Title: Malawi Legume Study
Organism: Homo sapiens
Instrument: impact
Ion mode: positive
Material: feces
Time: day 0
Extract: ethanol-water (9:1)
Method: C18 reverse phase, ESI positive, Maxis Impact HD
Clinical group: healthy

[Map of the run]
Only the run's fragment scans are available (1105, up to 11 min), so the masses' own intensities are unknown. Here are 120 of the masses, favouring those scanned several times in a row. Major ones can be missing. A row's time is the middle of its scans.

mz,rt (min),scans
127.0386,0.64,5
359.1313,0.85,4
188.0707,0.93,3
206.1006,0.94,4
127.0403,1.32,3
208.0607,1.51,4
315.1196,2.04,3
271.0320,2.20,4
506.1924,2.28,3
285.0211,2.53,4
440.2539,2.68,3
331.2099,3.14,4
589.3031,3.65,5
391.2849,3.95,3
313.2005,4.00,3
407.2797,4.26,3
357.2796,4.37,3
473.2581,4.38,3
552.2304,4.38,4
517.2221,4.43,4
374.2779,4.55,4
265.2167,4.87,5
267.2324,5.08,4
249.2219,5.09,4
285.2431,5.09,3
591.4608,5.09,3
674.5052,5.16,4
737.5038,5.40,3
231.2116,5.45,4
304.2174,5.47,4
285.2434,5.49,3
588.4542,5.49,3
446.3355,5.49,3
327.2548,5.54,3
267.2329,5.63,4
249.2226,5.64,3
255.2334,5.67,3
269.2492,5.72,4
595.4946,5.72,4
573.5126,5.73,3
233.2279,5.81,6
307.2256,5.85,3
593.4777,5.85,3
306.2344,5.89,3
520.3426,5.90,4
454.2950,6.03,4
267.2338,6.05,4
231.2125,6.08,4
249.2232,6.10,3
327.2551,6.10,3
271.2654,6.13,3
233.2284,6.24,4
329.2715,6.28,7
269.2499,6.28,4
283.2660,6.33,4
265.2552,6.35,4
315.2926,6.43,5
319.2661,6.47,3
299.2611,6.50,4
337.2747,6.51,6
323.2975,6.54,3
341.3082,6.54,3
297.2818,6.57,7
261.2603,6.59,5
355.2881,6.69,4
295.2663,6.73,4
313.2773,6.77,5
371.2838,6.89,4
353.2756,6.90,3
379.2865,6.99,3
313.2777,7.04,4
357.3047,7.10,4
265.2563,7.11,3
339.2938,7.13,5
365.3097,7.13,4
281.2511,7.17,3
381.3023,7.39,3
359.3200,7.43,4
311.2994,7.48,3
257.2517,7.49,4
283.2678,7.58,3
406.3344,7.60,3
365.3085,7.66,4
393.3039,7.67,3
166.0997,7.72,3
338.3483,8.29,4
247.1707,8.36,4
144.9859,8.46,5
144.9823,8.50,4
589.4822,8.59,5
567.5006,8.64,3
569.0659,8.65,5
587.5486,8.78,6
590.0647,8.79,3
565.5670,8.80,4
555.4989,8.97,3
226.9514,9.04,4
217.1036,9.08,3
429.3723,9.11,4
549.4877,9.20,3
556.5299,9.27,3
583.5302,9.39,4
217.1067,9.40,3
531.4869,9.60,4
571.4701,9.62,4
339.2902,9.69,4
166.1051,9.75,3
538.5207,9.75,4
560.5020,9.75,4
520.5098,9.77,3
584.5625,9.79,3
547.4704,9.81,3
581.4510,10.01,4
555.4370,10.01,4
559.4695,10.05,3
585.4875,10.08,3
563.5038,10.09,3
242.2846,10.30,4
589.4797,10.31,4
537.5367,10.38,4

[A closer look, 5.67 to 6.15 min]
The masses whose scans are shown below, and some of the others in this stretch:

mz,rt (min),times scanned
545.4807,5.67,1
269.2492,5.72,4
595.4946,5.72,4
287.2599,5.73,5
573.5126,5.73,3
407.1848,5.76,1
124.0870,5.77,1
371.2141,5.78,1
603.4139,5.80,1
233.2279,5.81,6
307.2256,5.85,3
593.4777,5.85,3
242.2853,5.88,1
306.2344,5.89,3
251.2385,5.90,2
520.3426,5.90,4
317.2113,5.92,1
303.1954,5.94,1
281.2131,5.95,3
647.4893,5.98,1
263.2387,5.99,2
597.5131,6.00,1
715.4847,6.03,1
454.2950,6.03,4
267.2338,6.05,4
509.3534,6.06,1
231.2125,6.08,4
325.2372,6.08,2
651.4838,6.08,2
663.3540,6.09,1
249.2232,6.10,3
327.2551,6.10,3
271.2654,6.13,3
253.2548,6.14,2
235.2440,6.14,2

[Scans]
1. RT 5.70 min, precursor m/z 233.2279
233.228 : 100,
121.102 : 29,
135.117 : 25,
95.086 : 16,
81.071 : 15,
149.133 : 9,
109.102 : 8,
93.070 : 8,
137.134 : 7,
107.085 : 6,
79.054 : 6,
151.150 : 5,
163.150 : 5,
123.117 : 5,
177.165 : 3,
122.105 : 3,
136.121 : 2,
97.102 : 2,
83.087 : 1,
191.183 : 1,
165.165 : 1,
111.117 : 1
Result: Composition C17H29+; not identified further. A better scan would help confirm this. Estimated probability 0.97.
Annotated peaks: 79.054 = C6H7+; 81.071 = C6H9+; 83.087 = C6H11+; 93.070 = C7H9+; 95.086 = C7H11+; 97.102 = C7H13+; 107.085 = C8H11+; 109.102 = C8H13+; 111.117 = C8H15+; 121.102 = C9H13+; 123.117 = C9H15+; 135.117 = C10H15+ loss of C7H14; 137.134 = C10H17+ loss of C7H12; 149.133 = C11H17+ loss of C6H12; 151.150 = C11H19+ loss of C6H10; 163.150 = C12H19+ loss of C5H10; 165.165 = C12H21+ loss of C5H8; 177.165 = C13H21+ loss of C4H8; 191.183 = C14H23+ loss of C3H6; 233.228 = C17H29+ precursor
Candidates for C17H30O [M+H-H2O]+, with the chance of each: 5% C=CCCCCCC(O)C=CC=CCCCCC (in silico); 5% C=CCCCCCC=CC=CC(O)CCCCC (in silico); 90% something else

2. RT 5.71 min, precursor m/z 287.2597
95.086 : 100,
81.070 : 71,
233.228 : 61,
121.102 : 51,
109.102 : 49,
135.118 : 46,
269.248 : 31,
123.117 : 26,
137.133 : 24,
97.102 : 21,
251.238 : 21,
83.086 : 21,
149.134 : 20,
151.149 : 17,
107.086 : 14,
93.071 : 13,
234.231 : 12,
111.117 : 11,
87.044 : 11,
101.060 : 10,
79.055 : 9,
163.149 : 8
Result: Ion formula probably C17H35O3+. Estimated probability 0.74.
Annotated peaks: 79.055 = C6H7+; 81.070 = C6H9+; 83.086 = C6H11+; 87.044 = C4H7O2+; 93.071 = C7H9+; 95.086 = C7H11+; 97.102 = C7H13+; 101.060 = C5H9O2+; 107.086 = C8H11+; 109.102 = C8H13+; 111.117 = C8H15+; 121.102 = C9H13+; 123.117 = C9H15+; 135.118 = C10H15+; 137.133 = C10H17+; 149.134 = C11H17+; 151.149 = C11H19+; 233.228 = C17H29+ loss of 3 H2O; 251.238 = C17H31O+ loss of 2 H2O; 269.248 = C17H33O2+ loss of H2O

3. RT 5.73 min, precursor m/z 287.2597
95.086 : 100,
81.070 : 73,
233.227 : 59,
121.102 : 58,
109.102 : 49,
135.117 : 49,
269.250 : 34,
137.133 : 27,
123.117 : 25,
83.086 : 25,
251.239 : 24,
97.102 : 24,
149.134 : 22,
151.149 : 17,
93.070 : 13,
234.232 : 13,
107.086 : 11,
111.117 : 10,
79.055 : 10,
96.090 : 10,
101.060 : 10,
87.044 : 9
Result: Ion formula probably C17H35O3+. Estimated probability 0.74.
Annotated peaks: 79.055 = C6H7+; 81.070 = C6H9+; 83.086 = C6H11+; 87.044 = C4H7O2+; 93.070 = C7H9+; 95.086 = C7H11+; 97.102 = C7H13+; 101.060 = C5H9O2+; 107.086 = C8H11+; 109.102 = C8H13+; 111.117 = C8H15+; 121.102 = C9H13+; 123.117 = C9H15+; 135.117 = C10H15+; 137.133 = C10H17+; 149.134 = C11H17+; 151.149 = C11H19+; 233.227 = C17H29+ loss of 3 H2O; 251.239 = C17H31O+ loss of 2 H2O; 269.250 = C17H33O2+ loss of H2O

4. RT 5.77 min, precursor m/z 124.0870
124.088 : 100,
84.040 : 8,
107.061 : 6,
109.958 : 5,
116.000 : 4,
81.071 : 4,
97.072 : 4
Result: Ion C6H10N3+, likely [M+H]+ of C6H9N3; structure open.

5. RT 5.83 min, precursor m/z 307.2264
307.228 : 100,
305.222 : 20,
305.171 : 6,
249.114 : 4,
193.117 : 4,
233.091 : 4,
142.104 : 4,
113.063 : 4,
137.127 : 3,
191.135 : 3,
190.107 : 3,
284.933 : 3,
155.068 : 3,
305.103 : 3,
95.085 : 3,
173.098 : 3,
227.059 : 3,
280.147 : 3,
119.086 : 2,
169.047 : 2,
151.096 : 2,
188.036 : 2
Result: Ion formula probably C19H31O3+. A better scan would help confirm this.

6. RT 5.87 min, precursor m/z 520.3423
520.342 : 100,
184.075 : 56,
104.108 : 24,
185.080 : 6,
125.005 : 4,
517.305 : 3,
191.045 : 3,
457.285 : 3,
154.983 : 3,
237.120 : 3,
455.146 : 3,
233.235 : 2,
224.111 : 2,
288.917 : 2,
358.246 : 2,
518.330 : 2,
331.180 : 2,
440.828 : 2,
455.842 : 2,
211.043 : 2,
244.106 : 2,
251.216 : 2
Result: A weak lead: LPC 18:2, C26H50NO7P, [M+H]+. Estimated probability 0.59.
Annotated peaks: 104.108 = C5H14NO+; 224.111 = C15H14NO+; 520.342 = C26H51NO7P+ precursor

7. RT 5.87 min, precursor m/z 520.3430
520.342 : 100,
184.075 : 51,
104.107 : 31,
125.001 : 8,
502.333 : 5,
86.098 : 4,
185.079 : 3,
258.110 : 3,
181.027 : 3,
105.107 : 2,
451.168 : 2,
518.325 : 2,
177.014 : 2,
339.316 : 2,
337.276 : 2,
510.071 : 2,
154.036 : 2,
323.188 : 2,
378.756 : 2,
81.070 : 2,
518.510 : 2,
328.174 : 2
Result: Ion C26H51NO7P+, likely [M+H]+ of C26H50NO7P; structure open. Estimated probability 0.93.
Annotated peaks: 86.098 = C5H12N+; 104.107 = C5H14NO+; 125.001 = C2H6O4P+; 181.027 = C5H10O5P+; 184.075 = C5H15NO4P+; 258.110 = C8H21NO6P+; 337.276 = C21H37O3+; 502.333 = C26H49NO6P+ loss of H2O; 520.342 = C26H51NO7P+ precursor

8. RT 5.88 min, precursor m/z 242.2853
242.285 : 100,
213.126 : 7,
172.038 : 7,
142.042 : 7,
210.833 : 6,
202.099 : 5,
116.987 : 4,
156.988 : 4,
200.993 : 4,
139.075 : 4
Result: Composition C16H36N+; not identified further. A better scan would help confirm this.

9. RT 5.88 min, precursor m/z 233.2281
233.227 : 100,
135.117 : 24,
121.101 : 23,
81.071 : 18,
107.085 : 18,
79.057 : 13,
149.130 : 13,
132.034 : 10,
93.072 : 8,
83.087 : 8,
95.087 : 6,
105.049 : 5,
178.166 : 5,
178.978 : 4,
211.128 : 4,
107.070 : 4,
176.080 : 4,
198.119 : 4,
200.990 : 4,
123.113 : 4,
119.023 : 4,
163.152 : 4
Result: Ion formula probably C17H29+.

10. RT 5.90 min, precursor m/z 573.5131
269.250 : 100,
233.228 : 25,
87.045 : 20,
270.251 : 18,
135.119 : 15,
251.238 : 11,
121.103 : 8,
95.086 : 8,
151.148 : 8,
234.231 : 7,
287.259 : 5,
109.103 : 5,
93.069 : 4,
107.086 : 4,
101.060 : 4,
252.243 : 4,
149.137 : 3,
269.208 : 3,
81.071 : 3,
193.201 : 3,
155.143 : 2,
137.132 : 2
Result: Ion formula probably C34H69O6+. A better scan would help confirm this. Estimated probability 0.65.
Annotated peaks: 87.045 = C4H7O2+; 93.069 = C7H9+; 95.086 = C7H11+; 107.086 = C8H11+; 109.103 = C8H13+; 121.103 = C9H13+; 135.119 = C10H15+; 151.148 = C11H19+; 233.228 = C17H29+; 251.238 = C17H31O+; 269.250 = C17H33O2+; 287.259 = C17H35O3+

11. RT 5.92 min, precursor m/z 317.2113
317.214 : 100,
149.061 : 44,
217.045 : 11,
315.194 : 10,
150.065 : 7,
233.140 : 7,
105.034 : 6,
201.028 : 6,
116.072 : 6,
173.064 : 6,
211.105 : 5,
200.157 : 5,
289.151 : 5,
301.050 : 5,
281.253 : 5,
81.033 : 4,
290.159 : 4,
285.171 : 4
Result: Ion formula probably C20H29O3+. A better scan would help confirm this.

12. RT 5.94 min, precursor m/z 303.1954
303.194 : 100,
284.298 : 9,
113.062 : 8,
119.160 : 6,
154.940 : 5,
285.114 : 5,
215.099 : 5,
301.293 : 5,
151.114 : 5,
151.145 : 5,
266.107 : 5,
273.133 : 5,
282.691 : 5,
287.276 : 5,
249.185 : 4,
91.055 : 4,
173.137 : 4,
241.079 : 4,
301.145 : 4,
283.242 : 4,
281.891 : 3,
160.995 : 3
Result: Ion formula probably C17H28NaO3+. Another ion of the same compound would help confirm this.

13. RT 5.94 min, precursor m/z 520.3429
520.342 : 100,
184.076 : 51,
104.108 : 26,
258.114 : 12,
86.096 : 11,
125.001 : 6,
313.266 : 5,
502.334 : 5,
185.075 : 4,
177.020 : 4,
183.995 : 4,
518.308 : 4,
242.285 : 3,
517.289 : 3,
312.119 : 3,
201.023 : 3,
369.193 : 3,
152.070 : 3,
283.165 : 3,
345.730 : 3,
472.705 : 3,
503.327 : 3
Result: A weak lead: LPC 18:2, C26H50NO7P, [M+H]+. Estimated probability 0.57.
Annotated peaks: 86.096 = C5H12N+; 104.108 = C5H14NO+; 125.001 = C2H6O4P+; 177.020 = C9H5O4+; 242.285 = C16H36N+; 312.119 = C11H23NO7P+; 502.334 = C26H49NO6P+ loss of H2O; 520.342 = C26H51NO7P+ precursor

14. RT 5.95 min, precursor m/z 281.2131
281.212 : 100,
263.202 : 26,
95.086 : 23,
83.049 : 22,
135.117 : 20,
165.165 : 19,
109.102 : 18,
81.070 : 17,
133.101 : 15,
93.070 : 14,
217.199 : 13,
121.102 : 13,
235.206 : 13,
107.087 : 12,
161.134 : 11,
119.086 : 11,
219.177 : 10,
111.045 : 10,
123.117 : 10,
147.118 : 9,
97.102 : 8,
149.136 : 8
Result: Ion formula probably C17H29O3+. Estimated probability 0.80.
Annotated peaks: 81.070 = C6H9+; 83.049 = C5H7O+; 93.070 = C7H9+; 95.086 = C7H11+; 97.102 = C7H13+; 107.087 = C8H11+; 109.102 = C8H13+; 111.045 = C6H7O2+; 119.086 = C9H11+; 121.102 = C9H13+; 123.117 = C9H15+; 133.101 = C10H13+; 135.117 = C10H15+; 147.118 = C11H15+; 161.134 = C12H17+; 165.165 = C12H21+; 219.177 = C15H23O+ loss of C2H6O2; 235.206 = C16H27O+ loss of CH2O2; 263.202 = C17H27O2+ loss of H2O; 281.212 = C17H29O3+ precursor

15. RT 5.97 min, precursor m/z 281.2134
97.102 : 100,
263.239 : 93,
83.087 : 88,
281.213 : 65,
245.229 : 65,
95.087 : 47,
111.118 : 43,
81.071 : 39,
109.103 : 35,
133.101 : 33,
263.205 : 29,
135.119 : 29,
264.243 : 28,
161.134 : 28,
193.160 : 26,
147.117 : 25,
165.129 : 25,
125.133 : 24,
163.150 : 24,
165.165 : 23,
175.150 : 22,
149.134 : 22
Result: Ion formula probably C17H29O3+. Estimated probability 0.80.
Annotated peaks: 81.071 = C6H9+; 83.087 = C6H11+; 95.087 = C7H11+; 97.102 = C7H13+; 109.103 = C8H13+; 111.118 = C8H15+; 125.133 = C9H17+; 133.101 = C10H13+; 135.119 = C10H15+; 147.117 = C11H15+; 149.134 = C11H17+; 161.134 = C12H17+; 163.150 = C12H19+; 165.129 = C11H17O+; 165.165 = C12H21+; 175.150 = C13H19+; 193.160 = C13H21O+ loss of C4H8O2; 263.205 = C17H27O2+ loss of H2O; 281.213 = C17H29O3+ precursor

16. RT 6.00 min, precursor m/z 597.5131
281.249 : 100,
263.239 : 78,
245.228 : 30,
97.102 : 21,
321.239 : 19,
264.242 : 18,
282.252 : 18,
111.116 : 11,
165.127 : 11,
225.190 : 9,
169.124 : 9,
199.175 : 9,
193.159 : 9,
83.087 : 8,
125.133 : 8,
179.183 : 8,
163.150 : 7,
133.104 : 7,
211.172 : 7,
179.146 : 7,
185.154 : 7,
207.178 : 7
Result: Ion formula probably C36H69O6+. A better scan would help confirm this. Estimated probability 0.87.
Annotated peaks: 83.087 = C6H11+; 97.102 = C7H13+; 111.116 = C8H15+; 125.133 = C9H17+; 133.104 = C10H13+; 163.150 = C12H19+; 165.127 = C11H17O+; 169.124 = C10H17O2+; 185.154 = C11H21O2+; 193.159 = C13H21O+; 207.178 = C14H23O+; 211.172 = C13H23O2+; 245.228 = C18H29+; 263.239 = C18H31O+; 281.249 = C18H33O2+

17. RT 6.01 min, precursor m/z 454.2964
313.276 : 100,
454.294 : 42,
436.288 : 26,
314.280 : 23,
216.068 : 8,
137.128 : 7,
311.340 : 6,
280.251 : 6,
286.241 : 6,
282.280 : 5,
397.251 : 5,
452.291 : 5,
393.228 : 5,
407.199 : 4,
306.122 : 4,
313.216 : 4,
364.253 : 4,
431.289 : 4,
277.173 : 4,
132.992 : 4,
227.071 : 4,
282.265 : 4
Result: A weak lead: LPE 16:0, C21H44NO7P, [M+H]+. Estimated probability 0.53.
Annotated peaks: 282.280 = C18H36NO+; 286.241 = C16H32NO3+; 313.216 = C14H34O5P+; 313.276 = C19H37O3+; 364.253 = C21H34NO4+; 436.288 = C21H43NO6P+ loss of H2O; 454.294 = C21H45NO7P+ precursor

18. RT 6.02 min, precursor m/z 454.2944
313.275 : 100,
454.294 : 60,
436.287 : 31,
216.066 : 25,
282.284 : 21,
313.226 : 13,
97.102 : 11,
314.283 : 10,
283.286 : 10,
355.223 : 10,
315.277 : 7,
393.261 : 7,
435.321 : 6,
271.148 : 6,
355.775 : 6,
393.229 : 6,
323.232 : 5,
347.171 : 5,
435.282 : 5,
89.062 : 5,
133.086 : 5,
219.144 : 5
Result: A weak lead: LPE 16:0, C21H44NO7P, [M+H]+. Estimated probability 0.53.
Annotated peaks: 89.062 = C4H9O2+; 97.102 = C7H13+; 133.086 = C6H13O3+; 282.284 = C18H36NO+; 313.275 = C19H37O3+; 355.223 = C16H36O6P+ loss of C5H9NO; 436.287 = C21H43NO6P+ loss of H2O; 454.294 = C21H45NO7P+ precursor

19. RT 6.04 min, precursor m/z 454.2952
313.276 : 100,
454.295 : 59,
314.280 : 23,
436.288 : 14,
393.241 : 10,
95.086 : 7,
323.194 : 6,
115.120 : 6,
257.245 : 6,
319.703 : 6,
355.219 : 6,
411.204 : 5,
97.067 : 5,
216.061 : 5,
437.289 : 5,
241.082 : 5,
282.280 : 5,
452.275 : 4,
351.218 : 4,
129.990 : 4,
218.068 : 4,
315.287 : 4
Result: A weak lead: LPE 16:0, C21H44NO7P, [M+H]+. Estimated probability 0.57.
Annotated peaks: 95.086 = C7H11+; 97.067 = C6H9O+; 282.280 = C18H36NO+; 313.276 = C19H37O3+; 393.241 = C19H38O6P+ loss of C2H7NO; 436.288 = C21H43NO6P+ loss of H2O; 454.295 = C21H45NO7P+ precursor

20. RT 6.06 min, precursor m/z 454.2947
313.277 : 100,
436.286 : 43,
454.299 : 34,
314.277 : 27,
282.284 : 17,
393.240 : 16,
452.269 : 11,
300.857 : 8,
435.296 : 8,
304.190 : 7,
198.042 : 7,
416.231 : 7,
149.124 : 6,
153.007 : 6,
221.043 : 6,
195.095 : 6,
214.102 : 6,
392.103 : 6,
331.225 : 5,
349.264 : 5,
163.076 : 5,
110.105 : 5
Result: A weak lead: LPE 16:0, C21H44NO7P, [M+H]+. Estimated probability 0.57.
Annotated peaks: 163.076 = C10H11O2+; 313.277 = C19H37O3+; 393.240 = C19H38O6P+ loss of C2H7NO; 436.286 = C21H43NO6P+ loss of H2O; 454.299 = C21H45NO7P+ precursor

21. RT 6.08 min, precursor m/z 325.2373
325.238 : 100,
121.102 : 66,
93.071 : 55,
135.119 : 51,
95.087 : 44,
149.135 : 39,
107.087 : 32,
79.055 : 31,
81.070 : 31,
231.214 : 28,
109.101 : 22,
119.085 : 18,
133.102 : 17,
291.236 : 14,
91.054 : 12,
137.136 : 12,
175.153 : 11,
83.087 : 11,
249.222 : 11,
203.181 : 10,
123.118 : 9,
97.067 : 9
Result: Ion formula probably C19H33O4+. Estimated probability 0.56.
Annotated peaks: 79.055 = C6H7+; 81.070 = C6H9+; 83.087 = C6H11+; 91.054 = C7H7+; 93.071 = C7H9+; 95.087 = C7H11+; 97.067 = C6H9O+; 107.087 = C8H11+; 109.101 = C8H13+; 119.085 = C9H11+; 121.102 = C9H13+; 123.118 = C9H15+; 133.102 = C10H13+; 135.119 = C10H15+; 149.135 = C11H17+; 203.181 = C15H23+; 231.214 = C17H27+ loss of C2H6O4; 249.222 = C17H29O+ loss of C2H4O3; 325.238 = C19H33O4+ precursor

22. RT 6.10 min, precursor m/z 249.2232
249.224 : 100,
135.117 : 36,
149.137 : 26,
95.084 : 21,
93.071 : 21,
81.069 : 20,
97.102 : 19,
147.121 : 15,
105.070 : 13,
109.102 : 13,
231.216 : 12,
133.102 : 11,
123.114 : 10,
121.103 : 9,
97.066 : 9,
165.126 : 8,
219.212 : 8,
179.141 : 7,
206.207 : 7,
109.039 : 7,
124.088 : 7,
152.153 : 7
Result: Ion formula probably C17H29O+. Estimated probability 0.77.
Annotated peaks: 81.069 = C6H9+; 93.071 = C7H9+; 97.066 = C6H9O+; 97.102 = C7H13+; 105.070 = C8H9+; 109.102 = C8H13+; 121.103 = C9H13+; 133.102 = C10H13+; 135.117 = C10H15+; 219.212 = C16H27+ loss of CH2O; 249.224 = C17H29O+ precursor

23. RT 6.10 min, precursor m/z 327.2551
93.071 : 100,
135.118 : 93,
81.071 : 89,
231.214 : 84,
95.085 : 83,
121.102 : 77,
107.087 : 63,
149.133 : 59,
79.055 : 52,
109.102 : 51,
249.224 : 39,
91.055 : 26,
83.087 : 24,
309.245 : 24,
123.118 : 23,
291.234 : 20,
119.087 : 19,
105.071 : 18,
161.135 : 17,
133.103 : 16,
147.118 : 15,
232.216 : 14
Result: Ion C19H35O4+, likely [M+H]+ of C19H34O4; structure open. Estimated probability 0.81.
Annotated peaks: 79.055 = C6H7+; 81.071 = C6H9+; 83.087 = C6H11+; 91.055 = C7H7+; 93.071 = C7H9+; 95.085 = C7H11+; 105.071 = C8H9+; 107.087 = C8H11+; 109.102 = C8H13+; 119.087 = C9H11+; 121.102 = C9H13+; 123.118 = C9H15+; 133.103 = C10H13+; 135.118 = C10H15+; 147.118 = C11H15+; 149.133 = C11H17+; 161.135 = C12H17+; 231.214 = C17H27+; 249.224 = C17H29O+ loss of C2H6O3; 291.234 = C19H31O2+ loss of 2 H2O; 309.245 = C19H33O3+ loss of H2O

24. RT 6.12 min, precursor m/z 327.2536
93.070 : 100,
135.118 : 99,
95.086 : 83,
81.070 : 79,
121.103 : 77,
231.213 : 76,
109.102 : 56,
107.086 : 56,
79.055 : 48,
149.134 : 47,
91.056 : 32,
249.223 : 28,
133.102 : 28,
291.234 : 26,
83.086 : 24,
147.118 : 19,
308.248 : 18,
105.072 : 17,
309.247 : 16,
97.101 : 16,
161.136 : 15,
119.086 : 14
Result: Ion C19H35O4+, likely [M+H]+ of C19H34O4; structure open. A better scan would help confirm this. Estimated probability 0.76.
Annotated peaks: 79.055 = C6H7+; 81.070 = C6H9+; 83.086 = C6H11+; 91.056 = C7H7+; 93.070 = C7H9+; 95.086 = C7H11+; 97.101 = C7H13+; 105.072 = C8H9+; 107.086 = C8H11+; 109.102 = C8H13+; 119.086 = C9H11+; 121.103 = C9H13+; 133.102 = C10H13+; 135.118 = C10H15+; 147.118 = C11H15+; 149.134 = C11H17+; 231.213 = C17H27+; 249.223 = C17H29O+ loss of C2H6O3; 291.234 = C19H31O2+ loss of 2 H2O; 309.247 = C19H33O3+ loss of H2O

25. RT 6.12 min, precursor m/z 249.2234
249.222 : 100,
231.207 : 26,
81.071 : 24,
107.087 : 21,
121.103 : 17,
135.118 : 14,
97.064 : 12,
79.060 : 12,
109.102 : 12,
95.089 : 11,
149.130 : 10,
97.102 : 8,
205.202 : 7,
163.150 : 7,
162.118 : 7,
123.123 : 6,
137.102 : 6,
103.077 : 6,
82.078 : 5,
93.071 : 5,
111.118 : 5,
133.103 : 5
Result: Ion formula probably C17H29O+. A better scan would help confirm this. Estimated probability 0.82.
Annotated peaks: 81.071 = C6H9+; 93.071 = C7H9+; 97.064 = C6H9O+; 97.102 = C7H13+; 107.087 = C8H11+; 109.102 = C8H13+; 111.118 = C8H15+; 121.103 = C9H13+; 133.103 = C10H13+; 135.118 = C10H15+; 163.150 = C12H19+ loss of C5H10O; 249.222 = C17H29O+ precursor
Candidates for C17H28O [M+H]+, with the chance of each: 7% CC1=CCC(C2=CCCC(C(C)(C)O)C2)C1(C)C; 5% C=CC(O)C1C2CCC3C2C(C)(C)CCCC31C; 3% 1-(2,2,8-trimethyl-5-tricyclo[6.2.2.01,6]dodecanyl)ethanone, CC(=O)C1CCC(C)(C)C23CCC(C)(CC2)CC13; 85% something else

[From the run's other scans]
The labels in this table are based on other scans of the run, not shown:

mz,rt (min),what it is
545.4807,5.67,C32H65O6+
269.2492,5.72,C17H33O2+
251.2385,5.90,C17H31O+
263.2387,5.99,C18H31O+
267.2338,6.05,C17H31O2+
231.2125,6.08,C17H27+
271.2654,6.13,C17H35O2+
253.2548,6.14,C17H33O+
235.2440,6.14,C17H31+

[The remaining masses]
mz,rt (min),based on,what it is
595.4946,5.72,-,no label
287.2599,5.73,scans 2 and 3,tentatively C17H35O3+
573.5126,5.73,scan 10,tentatively C34H69O6+
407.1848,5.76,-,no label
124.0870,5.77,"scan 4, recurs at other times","probably C6H9N3 [M+H]+ (perhaps background, or a peak's tail)"
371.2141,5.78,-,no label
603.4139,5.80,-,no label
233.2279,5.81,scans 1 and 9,probably C17H29+
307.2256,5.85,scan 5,tentatively C19H31O3+
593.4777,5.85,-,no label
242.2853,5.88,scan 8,probably C16H36N+
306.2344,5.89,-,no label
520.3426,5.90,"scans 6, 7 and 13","tentatively LPC 18:2, C26H50NO7P [M+H]+"
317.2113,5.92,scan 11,tentatively C20H29O3+
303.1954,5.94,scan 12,tentatively C17H28NaO3+
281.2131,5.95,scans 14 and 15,tentatively C17H29O3+
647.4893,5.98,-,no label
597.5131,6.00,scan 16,tentatively C36H69O6+
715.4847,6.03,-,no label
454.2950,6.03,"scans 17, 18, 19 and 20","tentatively LPE 16:0, C21H44NO7P [M+H]+"
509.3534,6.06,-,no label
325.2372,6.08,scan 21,tentatively C19H33O4+
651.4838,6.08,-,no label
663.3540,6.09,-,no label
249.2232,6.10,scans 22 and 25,tentatively C17H29O+
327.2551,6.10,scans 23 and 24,probably C19H34O4 [M+H]+